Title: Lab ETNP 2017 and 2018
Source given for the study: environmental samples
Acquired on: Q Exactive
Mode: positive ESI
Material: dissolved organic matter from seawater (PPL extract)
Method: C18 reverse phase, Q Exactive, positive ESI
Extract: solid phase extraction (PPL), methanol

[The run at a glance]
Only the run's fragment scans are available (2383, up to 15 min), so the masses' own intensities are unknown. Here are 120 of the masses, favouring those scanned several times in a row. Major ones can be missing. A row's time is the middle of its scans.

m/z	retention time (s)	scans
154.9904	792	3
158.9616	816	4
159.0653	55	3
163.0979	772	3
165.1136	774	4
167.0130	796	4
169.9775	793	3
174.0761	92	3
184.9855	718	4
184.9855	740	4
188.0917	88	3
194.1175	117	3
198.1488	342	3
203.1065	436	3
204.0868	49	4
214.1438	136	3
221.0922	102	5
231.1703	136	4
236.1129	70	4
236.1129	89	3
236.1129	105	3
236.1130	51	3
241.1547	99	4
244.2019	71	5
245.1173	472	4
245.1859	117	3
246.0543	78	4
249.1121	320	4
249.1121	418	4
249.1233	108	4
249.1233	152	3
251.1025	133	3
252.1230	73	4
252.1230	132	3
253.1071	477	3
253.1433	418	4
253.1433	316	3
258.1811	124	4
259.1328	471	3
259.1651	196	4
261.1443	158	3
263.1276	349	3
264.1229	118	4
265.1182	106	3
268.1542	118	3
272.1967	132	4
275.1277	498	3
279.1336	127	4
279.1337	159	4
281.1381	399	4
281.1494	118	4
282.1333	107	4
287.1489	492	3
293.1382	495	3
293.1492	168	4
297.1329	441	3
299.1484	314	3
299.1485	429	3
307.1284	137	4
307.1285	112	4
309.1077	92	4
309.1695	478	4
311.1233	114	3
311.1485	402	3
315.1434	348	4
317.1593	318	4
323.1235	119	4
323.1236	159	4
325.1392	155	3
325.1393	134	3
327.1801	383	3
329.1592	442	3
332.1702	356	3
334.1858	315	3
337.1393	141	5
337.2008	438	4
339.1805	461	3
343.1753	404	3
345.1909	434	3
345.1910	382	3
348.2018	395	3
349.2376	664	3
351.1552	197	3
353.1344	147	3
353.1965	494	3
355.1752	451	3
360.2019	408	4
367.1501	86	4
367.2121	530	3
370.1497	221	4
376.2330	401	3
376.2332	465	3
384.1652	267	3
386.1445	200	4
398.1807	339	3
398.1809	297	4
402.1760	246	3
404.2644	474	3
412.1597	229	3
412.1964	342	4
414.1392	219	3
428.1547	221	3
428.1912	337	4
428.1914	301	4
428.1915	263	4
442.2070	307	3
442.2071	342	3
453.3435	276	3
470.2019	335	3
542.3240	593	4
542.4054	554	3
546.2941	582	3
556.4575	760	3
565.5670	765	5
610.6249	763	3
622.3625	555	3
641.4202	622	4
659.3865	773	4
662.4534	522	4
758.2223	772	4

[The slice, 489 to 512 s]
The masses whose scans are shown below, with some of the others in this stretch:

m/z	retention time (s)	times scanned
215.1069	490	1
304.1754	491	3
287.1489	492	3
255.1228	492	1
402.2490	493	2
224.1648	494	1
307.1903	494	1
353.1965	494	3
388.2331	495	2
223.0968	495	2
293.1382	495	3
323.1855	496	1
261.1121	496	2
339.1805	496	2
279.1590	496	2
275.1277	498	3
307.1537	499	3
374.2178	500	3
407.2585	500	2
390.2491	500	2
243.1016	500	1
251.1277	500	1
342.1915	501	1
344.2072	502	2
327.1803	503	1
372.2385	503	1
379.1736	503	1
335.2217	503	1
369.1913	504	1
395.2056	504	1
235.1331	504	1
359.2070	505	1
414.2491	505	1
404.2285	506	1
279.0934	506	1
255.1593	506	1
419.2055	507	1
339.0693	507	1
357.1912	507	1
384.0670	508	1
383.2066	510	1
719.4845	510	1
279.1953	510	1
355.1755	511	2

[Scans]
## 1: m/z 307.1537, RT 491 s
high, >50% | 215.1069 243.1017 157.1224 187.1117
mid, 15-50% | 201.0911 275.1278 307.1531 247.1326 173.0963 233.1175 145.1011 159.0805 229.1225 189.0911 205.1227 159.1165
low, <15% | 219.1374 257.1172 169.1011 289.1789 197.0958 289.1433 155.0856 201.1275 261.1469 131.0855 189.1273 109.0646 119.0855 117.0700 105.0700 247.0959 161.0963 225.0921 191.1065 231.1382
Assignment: The ion is C17H23O5+. (p = 1.00).
Peak assignments:
307.1531 C17H23O5+ precursor
289.1433 C17H21O4+ (H2O lost)
275.1278 C16H19O4+ (CH4O lost)
257.1172 C16H17O3+
247.1326 C15H19O3+ (C2H4O2 lost)
247.0959 C14H15O4+ (C3H8O lost)
243.1017 C15H15O3+
233.1175 C14H17O3+ (C3H6O2 lost)
231.1382 C15H19O2+ (C2H4O3 lost)
229.1225 C15H17O2+ (C2H6O3 lost)
219.1374 C14H19O2+ (C3H4O3 lost)
215.1069 C14H15O2+ (C3H8O3 lost)
205.1227 C13H17O2+
201.1275 C14H17O+
201.0911 C13H13O2+
197.0958 C14H13O+
191.1065 C12H15O2+
189.1273 C13H17O+
189.0911 C12H13O2+
187.1117 C13H15O+
173.0963 C12H13O+
169.1011 C13H13+
161.0963 C11H13O+
159.1165 C12H15+
159.0805 C11H11O+
157.1224 C9H17O2+
155.0856 C12H11+
145.1011 C11H13+
131.0855 C10H11+
119.0855 C9H11+
117.0700 C9H9+
109.0646 C7H9O+
105.0700 C8H9+

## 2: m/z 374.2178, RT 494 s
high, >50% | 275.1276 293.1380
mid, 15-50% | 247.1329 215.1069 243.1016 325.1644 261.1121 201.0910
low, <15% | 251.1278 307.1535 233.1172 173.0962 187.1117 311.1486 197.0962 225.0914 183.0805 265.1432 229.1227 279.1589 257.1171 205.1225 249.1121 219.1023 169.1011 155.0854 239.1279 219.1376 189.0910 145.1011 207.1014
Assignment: Ion C18H32NO7+, likely [M+NH4]+ of C18H28O7; structure open. (p = 0.99).
Peak assignments:
325.1644 C17H25O6+
311.1486 C16H23O6+
307.1535 C17H23O5+
293.1380 C16H21O5+
279.1589 C16H23O4+
275.1276 C16H19O4+
265.1432 C15H21O4+
261.1121 C15H17O4+
257.1171 C16H17O3+
247.1329 C15H19O3+
243.1016 C15H15O3+
229.1227 C15H17O2+
205.1225 C13H17O2+
201.0910 C13H13O2+
197.0962 C14H13O+
187.1117 C13H15O+
183.0805 C13H11O+
173.0962 C12H13O+
169.1011 C13H13+
155.0854 C12H11+

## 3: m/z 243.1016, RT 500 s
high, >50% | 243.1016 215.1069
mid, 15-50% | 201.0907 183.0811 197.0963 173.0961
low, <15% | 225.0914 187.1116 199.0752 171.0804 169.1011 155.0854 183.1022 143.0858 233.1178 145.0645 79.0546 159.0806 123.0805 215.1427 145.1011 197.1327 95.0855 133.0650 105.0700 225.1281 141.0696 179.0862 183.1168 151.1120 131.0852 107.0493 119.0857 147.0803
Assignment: The ion is C15H15O3+. (p = 1.00).
Peak assignments:
243.1016 C15H15O3+ precursor
225.0914 C15H13O2+ (H2O lost)
215.1069 C14H15O2+ (CO lost)
201.0907 C13H13O2+ (C2H2O lost)
199.0752 C13H11O2+ (C2H4O lost)
197.0963 C14H13O+ (CH2O2 lost)
187.1116 C13H15O+ (C2O2 lost)
183.0811 C13H11O+ (C2H4O2 lost)
179.0862 C14H11+ (CH2O2 + H2O lost)
173.0961 C12H13O+ (C3H2O2 lost)
171.0804 C12H11O+ (C3H4O2 lost)
169.1011 C13H13+ (C2H2O3 lost)
159.0806 C11H11O+ (C4H4O2 lost)
155.0854 C12H11+ (C3H4O3 lost)
145.1011 C11H13+ (C4H2O3 lost)
145.0645 C10H9O+ (C5H6O2 lost)
143.0858 C11H11+
141.0696 C11H9+
133.0650 C9H9O+
131.0852 C10H11+
123.0805 C8H11O+
105.0700 C8H9+
95.0855 C7H11+
79.0546 C6H7+

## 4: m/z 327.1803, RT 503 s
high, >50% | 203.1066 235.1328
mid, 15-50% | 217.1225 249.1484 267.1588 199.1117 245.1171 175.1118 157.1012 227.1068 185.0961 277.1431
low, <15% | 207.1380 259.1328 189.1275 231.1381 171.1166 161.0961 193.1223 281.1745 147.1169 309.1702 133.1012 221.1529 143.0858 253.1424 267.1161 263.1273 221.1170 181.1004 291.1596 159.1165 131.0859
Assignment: Ion C17H27O6+, likely [M+H]+ of C17H26O6; structure open. (p = 0.88).
Peak assignments:
309.1702 C17H25O5+ (H2O lost)
281.1745 C16H25O4+ (CH2O2 lost)
277.1431 C16H21O4+
267.1588 C15H23O4+ (C2H4O2 lost)
263.1273 C15H19O4+
259.1328 C16H19O3+
253.1424 C14H21O4+ (C3H6O2 lost)
249.1484 C15H21O3+ (C2H6O3 lost)
245.1171 C15H17O3+
235.1328 C14H19O3+ (C3H8O3 lost)
231.1381 C15H19O2+
227.1068 C15H15O2+
221.1529 C14H21O2+
217.1225 C14H17O2+
207.1380 C13H19O2+
199.1117 C14H15O+
193.1223 C12H17O2+
189.1275 C13H17O+
175.1118 C12H15O+
171.1166 C13H15+
161.0961 C11H13O+
157.1012 C12H13+
147.1169 C11H15+
143.0858 C11H11+
133.1012 C10H13+

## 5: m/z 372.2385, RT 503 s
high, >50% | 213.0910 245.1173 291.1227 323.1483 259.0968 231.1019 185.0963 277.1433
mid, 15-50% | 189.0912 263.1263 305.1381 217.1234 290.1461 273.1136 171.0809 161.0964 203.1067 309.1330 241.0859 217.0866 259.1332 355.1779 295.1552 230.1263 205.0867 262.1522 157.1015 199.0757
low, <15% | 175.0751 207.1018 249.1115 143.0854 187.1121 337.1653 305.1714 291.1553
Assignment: Reads as calcium adduct ion (CaC14H37N4O3Na+). (p = 0.66)

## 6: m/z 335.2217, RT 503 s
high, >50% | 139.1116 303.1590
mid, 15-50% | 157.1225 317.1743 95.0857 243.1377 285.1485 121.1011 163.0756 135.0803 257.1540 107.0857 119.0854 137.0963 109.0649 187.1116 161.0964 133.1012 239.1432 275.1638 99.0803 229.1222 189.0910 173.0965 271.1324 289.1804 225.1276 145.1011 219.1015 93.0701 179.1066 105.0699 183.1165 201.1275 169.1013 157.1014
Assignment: Ion C20H31O4+, likely [M+H]+ of C20H30O4; structure open. (p = 0.83).
Chance of each structure for C20H30O4 [M+H]+:
1,4-Dihydroxycembra-2E,7E,11Z-trien-20,10-olide (3), CC1=CCCC(C)(O)C=CC(O)(C(C)C)CCC2=CC(C1)OC2=O (0.04)
trochelioid B, CC1=CCCC(C)(O)C(O)CCC(C)=CC2OC(=O)C(C)=C2CC1 (0.04)
not listed (0.92)
Peak assignments:
289.1804 C18H25O3+ (C2H6O lost)
275.1638 C17H23O3+ (C3H8O lost)
257.1540 C17H21O2+
239.1432 C17H19O+
219.1015 C13H15O3+
201.1275 C14H17O+
189.0910 C12H13O2+
187.1116 C13H15O+
183.1165 C14H15+
179.1066 C11H15O2+
173.0965 C12H13O+
169.1013 C13H13+
163.0756 C10H11O2+
161.0964 C11H13O+
157.1225 C9H17O2+
157.1014 C12H13+
145.1011 C11H13+
139.1116 C9H15O+
137.0963 C9H13O+
135.0803 C9H11O+
133.1012 C10H13+
121.1011 C9H13+
119.0854 C9H11+
109.0649 C7H9O+
107.0857 C8H11+
105.0699 C8H9+
99.0803 C6H11O+
95.0857 C7H11+
93.0701 C7H9+

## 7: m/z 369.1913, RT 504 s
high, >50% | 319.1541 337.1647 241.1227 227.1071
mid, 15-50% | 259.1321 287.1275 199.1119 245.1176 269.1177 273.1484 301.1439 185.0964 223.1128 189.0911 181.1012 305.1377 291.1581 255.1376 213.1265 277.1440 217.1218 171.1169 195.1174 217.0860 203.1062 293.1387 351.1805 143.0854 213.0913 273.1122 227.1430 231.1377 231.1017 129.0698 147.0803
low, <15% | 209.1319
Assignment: Ion C19H29O7+, likely [M+H]+ of C19H28O7; structure open. (p = 0.94).
Peak assignments:
351.1805 C19H27O6+ (H2O lost)
337.1647 C18H25O6+ (CH4O lost)
319.1541 C18H23O5+
305.1377 C17H21O5+
301.1439 C18H21O4+
293.1387 C16H21O5+ (C3H8O2 lost)
291.1581 C17H23O4+ (C2H6O3 lost)
287.1275 C17H19O4+
277.1440 C16H21O4+ (C3H8O3 lost)
273.1484 C17H21O3+
273.1122 C16H17O4+
269.1177 C17H17O3+
259.1321 C16H19O3+
255.1376 C17H19O2+
241.1227 C16H17O2+
231.1377 C15H19O2+
227.1430 C16H19O+
217.1218 C14H17O2+
209.1319 C16H17+
203.1062 C13H15O2+
199.1119 C14H15O+
195.1174 C15H15+
189.0911 C12H13O2+
185.0964 C13H13O+
181.1012 C14H13+
171.1169 C13H15+
147.0803 C10H11O+
143.0854 C11H11+
129.0698 C10H9+

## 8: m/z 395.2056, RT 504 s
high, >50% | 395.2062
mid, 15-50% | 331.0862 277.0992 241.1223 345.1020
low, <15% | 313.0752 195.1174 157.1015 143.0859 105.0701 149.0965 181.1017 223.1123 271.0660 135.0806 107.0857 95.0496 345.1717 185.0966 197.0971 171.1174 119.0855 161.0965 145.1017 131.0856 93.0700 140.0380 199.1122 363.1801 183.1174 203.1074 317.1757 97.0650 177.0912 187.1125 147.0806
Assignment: Precursor loses CH4O to 363.1801. Small ions: 157.1015 C12H13+, 149.0965 C10H13O+, 145.1017 C11H13+, 143.0859 C11H11+, 135.0806 C9H11O+, 131.0856 C10H11+, 119.0855 C9H11+, 107.0857 C8H11+, 105.0701 C8H9+, 97.0650 C6H9O+, 95.0496 C6H7O+, 93.0700 C7H9+.

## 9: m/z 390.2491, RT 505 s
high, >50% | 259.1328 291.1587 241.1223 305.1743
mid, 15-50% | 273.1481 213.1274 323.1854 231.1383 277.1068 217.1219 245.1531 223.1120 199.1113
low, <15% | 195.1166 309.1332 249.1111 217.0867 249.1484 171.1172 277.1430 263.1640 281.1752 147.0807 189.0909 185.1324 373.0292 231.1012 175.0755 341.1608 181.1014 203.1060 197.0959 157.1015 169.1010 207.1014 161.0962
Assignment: Ion C19H36NO7+, likely [M+NH4]+ of C19H32O7; structure open. (p = 0.95).
Peak assignments:
323.1854 C18H27O5+
305.1743 C18H25O4+
291.1587 C17H23O4+
281.1752 C16H25O4+
277.1430 C16H21O4+
273.1481 C17H21O3+
263.1640 C16H23O3+
259.1328 C16H19O3+
245.1531 C16H21O2+
213.1274 C15H17O+
207.1014 C12H15O3+
203.1060 C13H15O2+
199.1113 C14H15O+
197.0959 C14H13O+
195.1166 C15H15+
189.0909 C12H13O2+
185.1324 C14H17+
181.1014 C14H13+
175.0755 C11H11O2+
171.1172 C13H15+
169.1010 C13H13+
161.0962 C11H13O+
157.1015 C12H13+
147.0807 C10H11O+

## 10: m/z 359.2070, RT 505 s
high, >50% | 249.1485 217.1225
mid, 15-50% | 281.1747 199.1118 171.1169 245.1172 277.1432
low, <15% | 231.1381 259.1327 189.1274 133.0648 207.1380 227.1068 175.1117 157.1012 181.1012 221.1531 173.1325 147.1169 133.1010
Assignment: Ion C18H31O7+, likely [M+H]+ of C18H30O7; structure open. (p = 0.82).
Peak assignments:
281.1747 C16H25O4+ (C2H6O3 lost)
277.1432 C16H21O4+
259.1327 C16H19O3+
249.1485 C15H21O3+
245.1172 C15H17O3+
231.1381 C15H19O2+
227.1068 C15H15O2+
207.1380 C13H19O2+
189.1274 C13H17O+
181.1012 C14H13+
175.1117 C12H15O+
171.1169 C13H15+
157.1012 C12H13+
133.0648 C9H9O+

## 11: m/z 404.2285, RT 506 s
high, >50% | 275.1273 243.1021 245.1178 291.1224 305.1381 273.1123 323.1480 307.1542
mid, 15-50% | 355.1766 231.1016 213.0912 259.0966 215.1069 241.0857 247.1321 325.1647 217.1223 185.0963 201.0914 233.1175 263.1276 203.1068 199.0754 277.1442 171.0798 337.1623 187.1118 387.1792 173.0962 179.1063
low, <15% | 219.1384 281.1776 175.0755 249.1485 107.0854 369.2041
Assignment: Ion C19H34NO8+, likely [M+NH4]+ of C19H30O8; structure open. (p = 0.96).
Peak assignments:
325.1647 C17H25O6+
323.1480 C17H23O6+
307.1542 C17H23O5+
305.1381 C17H21O5+
291.1224 C16H19O5+
277.1442 C16H21O4+
275.1273 C16H19O4+
273.1123 C16H17O4+
219.1384 C14H19O2+
217.1223 C14H17O2+
215.1069 C14H15O2+
213.0912 C14H13O2+
203.1068 C13H15O2+
201.0914 C13H13O2+
199.0754 C13H11O2+
187.1118 C13H15O+
185.0963 C13H13O+
179.1063 C11H15O2+
175.0755 C11H11O2+
173.0962 C12H13O+
171.0798 C12H11O+
107.0854 C8H11+

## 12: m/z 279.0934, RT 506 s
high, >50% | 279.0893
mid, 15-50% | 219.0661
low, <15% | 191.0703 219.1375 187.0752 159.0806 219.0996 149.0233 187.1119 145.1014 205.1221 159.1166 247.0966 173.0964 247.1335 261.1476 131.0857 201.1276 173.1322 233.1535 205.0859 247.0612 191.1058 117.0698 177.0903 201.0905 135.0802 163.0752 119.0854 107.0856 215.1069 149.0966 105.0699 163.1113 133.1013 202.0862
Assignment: No confident match or formula.

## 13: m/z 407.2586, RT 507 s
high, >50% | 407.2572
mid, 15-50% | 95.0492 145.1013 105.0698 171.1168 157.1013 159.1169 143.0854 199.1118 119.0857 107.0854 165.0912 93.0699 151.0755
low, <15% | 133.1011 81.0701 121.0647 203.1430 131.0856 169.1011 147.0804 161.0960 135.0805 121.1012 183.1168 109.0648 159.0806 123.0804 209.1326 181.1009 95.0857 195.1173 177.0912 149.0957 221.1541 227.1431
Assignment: Tentative composition C27H35O3+. (p = 0.84).
Peak assignments:
407.2572 C27H35O3+ precursor
227.1431 C16H19O+
221.1541 C14H21O2+
209.1326 C16H17+
203.1430 C14H19O+
199.1118 C14H15O+
195.1173 C15H15+
183.1168 C14H15+
181.1009 C14H13+
177.0912 C11H13O2+
171.1168 C13H15+
169.1011 C13H13+
165.0912 C10H13O2+
161.0960 C11H13O+
159.1169 C12H15+
159.0806 C11H11O+
157.1013 C12H13+
151.0755 C9H11O2+
149.0957 C10H13O+
147.0804 C10H11O+
145.1013 C11H13+
143.0854 C11H11+
135.0805 C9H11O+
133.1011 C10H13+
131.0856 C10H11+
123.0804 C8H11O+
121.1012 C9H13+
121.0647 C8H9O+
119.0857 C9H11+
109.0648 C7H9O+
107.0854 C8H11+
105.0698 C8H9+
95.0857 C7H11+
95.0492 C6H7O+
93.0699 C7H9+
81.0701 C6H9+

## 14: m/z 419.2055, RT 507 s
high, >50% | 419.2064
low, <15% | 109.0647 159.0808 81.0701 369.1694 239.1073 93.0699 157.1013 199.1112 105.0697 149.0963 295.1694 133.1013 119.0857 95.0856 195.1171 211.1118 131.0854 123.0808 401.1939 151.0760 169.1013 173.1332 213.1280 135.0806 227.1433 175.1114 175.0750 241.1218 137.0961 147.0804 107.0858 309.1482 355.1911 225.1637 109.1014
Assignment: Tentative composition C23H31O7+. This scan alone may not settle the call. (p = 0.89).
Peak assignments:
419.2064 C23H31O7+ precursor
369.1694 C22H25O5+
355.1911 C22H27O4+ (CH2O2 + H2O lost)
309.1482 C20H21O3+
295.1694 C20H23O2+
241.1218 C16H17O2+
239.1073 C16H15O2+
227.1433 C16H19O+
225.1637 C17H21+
213.1280 C15H17O+
211.1118 C15H15O+
199.1112 C14H15O+
195.1171 C15H15+
175.1114 C12H15O+
175.0750 C11H11O2+
173.1332 C13H17+
169.1013 C13H13+
159.0808 C11H11O+
157.1013 C12H13+
151.0760 C9H11O2+
149.0963 C10H13O+
147.0804 C10H11O+
137.0961 C9H13O+
135.0806 C9H11O+
133.1013 C10H13+
131.0854 C10H11+
123.0808 C8H11O+
119.0857 C9H11+
109.1014 C8H13+
109.0647 C7H9O+
107.0858 C8H11+
105.0697 C8H9+
95.0856 C7H11+
93.0699 C7H9+
81.0701 C6H9+

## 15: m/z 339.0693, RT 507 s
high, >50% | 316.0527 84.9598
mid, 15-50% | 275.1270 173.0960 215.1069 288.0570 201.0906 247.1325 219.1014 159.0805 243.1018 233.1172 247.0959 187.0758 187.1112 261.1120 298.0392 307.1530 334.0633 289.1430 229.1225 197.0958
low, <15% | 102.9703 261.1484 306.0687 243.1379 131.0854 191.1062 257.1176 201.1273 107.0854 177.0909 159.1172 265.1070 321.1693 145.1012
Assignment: Small ions: 131.0854 C10H11+, 107.0854 C8H11+.

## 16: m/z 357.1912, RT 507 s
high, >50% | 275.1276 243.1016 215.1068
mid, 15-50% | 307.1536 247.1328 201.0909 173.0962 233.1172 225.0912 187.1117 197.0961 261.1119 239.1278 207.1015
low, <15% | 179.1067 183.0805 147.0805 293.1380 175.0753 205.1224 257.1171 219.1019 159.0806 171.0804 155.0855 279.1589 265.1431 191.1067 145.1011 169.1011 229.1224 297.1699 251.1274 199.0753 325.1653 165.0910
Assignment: Ion C18H29O7+, likely [M+H]+ of C18H28O7; structure open. (p = 0.87).
Peak assignments:
307.1536 C17H23O5+
297.1699 C16H25O5+ (C2H4O2 lost)
293.1380 C16H21O5+
279.1589 C16H23O4+ (C2H6O3 lost)
275.1276 C16H19O4+
265.1431 C15H21O4+ (C3H8O3 lost)
261.1119 C15H17O4+
257.1171 C16H17O3+
251.1274 C14H19O4+
247.1328 C15H19O3+
243.1016 C15H15O3+
239.1278 C13H19O4+
229.1224 C15H17O2+
225.0912 C15H13O2+
207.1015 C12H15O3+
205.1224 C13H17O2+
191.1067 C12H15O2+
187.1117 C13H15O+
183.0805 C13H11O+
179.1067 C11H15O2+
175.0753 C11H11O2+
173.0962 C12H13O+
171.0804 C12H11O+
169.1011 C13H13+
159.0806 C11H11O+
155.0855 C12H11+
147.0805 C10H11O+
145.1011 C11H13+

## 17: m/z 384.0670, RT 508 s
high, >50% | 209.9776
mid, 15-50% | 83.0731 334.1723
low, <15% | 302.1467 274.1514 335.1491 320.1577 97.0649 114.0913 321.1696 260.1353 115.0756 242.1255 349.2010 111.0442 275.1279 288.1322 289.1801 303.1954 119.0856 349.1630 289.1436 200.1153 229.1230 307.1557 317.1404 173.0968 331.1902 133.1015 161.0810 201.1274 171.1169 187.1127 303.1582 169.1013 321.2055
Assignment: Candidate ion formulas, none certain: C14H14N3O10+ 0.09. Small ions: 119.0856 C9H11+, 115.0756 C6H11O2+, 114.0913 C6H12NO+, 111.0442 C6H7O2+, 97.0649 C6H9O+.

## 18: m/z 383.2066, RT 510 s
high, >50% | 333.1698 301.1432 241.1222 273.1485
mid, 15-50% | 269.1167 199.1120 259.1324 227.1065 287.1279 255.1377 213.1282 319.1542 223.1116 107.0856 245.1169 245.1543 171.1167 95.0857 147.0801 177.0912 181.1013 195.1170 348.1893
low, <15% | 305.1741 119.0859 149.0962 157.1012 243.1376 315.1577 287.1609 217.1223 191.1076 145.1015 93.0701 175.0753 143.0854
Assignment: Tentative composition C20H31O7+. (p = 0.63).
Peak assignments:
333.1698 C19H25O5+
319.1542 C18H23O5+
305.1741 C18H25O4+ (C2H6O3 lost)
301.1432 C18H21O4+
287.1279 C17H19O4+
273.1485 C17H21O3+
269.1167 C17H17O3+
255.1377 C17H19O2+
245.1543 C16H21O2+
217.1223 C14H17O2+
199.1120 C14H15O+
195.1170 C15H15+
191.1076 C12H15O2+
181.1013 C14H13+
177.0912 C11H13O2+
175.0753 C11H11O2+
171.1167 C13H15+
157.1012 C12H13+
149.0962 C10H13O+
147.0801 C10H11O+
145.1015 C11H13+
143.0854 C11H11+
119.0859 C9H11+
107.0856 C8H11+
95.0857 C7H11+
93.0701 C7H9+

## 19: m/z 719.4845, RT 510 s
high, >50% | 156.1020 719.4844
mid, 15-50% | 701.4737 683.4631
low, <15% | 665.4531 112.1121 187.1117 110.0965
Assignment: Tentative composition C40H67N2O9+. (p = 0.78).
Peak assignments:
719.4844 C40H67N2O9+ precursor
701.4737 C40H65N2O8+ (H2O lost)
683.4631 C40H63N2O7+ (2 H2O lost)
665.4531 C40H61N2O6+ (3 H2O lost)
187.1117 C13H15O+
156.1020 C8H14NO2+
112.1121 C7H14N+

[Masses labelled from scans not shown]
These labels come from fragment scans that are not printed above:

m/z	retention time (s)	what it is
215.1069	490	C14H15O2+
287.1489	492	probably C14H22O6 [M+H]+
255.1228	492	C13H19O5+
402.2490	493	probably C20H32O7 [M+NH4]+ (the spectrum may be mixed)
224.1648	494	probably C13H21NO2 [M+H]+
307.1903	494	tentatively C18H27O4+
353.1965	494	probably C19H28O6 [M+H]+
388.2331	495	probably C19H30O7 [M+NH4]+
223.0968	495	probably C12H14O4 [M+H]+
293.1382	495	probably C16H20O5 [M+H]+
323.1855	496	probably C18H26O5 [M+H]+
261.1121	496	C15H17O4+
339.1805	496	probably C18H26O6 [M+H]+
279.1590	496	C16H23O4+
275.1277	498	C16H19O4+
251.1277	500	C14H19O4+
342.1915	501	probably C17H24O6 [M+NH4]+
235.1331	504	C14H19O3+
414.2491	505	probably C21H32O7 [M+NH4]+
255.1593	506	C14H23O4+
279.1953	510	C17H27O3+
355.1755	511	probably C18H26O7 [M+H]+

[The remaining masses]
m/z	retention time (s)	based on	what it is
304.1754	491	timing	probably [M+NH4]+ of the molecule that gives 287.1489 (C14H22O6)
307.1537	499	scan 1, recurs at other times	C17H23O5+ (perhaps background, or a peak's tail)
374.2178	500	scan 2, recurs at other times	probably C18H28O7 [M+NH4]+ (perhaps background, or a peak's tail)
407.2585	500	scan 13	tentatively C27H35O3+
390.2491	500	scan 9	probably C19H32O7 [M+NH4]+
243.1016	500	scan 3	C15H15O3+
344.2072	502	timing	probably [M+NH4]+ of the molecule that gives 327.1803 (C17H26O6)
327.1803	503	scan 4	probably C17H26O6 [M+H]+
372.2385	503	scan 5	probably a calcium adduct ion
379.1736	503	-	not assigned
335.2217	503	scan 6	probably C20H30O4 [M+H]+
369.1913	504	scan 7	probably C19H28O7 [M+H]+
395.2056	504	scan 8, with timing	probably [M+Na]+ of the molecule that gives 390.2491 (C19H32O7)
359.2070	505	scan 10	probably C18H30O7 [M+H]+
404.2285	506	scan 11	probably C19H30O8 [M+NH4]+
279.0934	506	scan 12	not assigned
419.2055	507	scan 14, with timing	tentatively C23H31O7+, though it may just be [M+Na]+ of the molecule that gives 414.2491 (C21H32O7)
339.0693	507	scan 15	not assigned
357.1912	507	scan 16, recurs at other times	probably C18H28O7 [M+H]+ (perhaps background, or a peak's tail)
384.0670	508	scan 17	not assigned
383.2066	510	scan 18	tentatively C20H31O7+
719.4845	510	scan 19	tentatively C40H67N2O9+

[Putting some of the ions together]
- At 492 s, 2 masses probably come from one molecule, C14H22O6: 287.1489 [M+H]+ and 304.1754 [M+NH4]+.
- At 500 s, 2 masses probably come from one molecule, C19H32O7: 390.2491 [M+NH4]+ and 395.2056 [M+Na]+.
- At 503 s, 2 masses probably come from one molecule, C17H26O6: 327.1803 [M+H]+ and 344.2072 [M+NH4]+.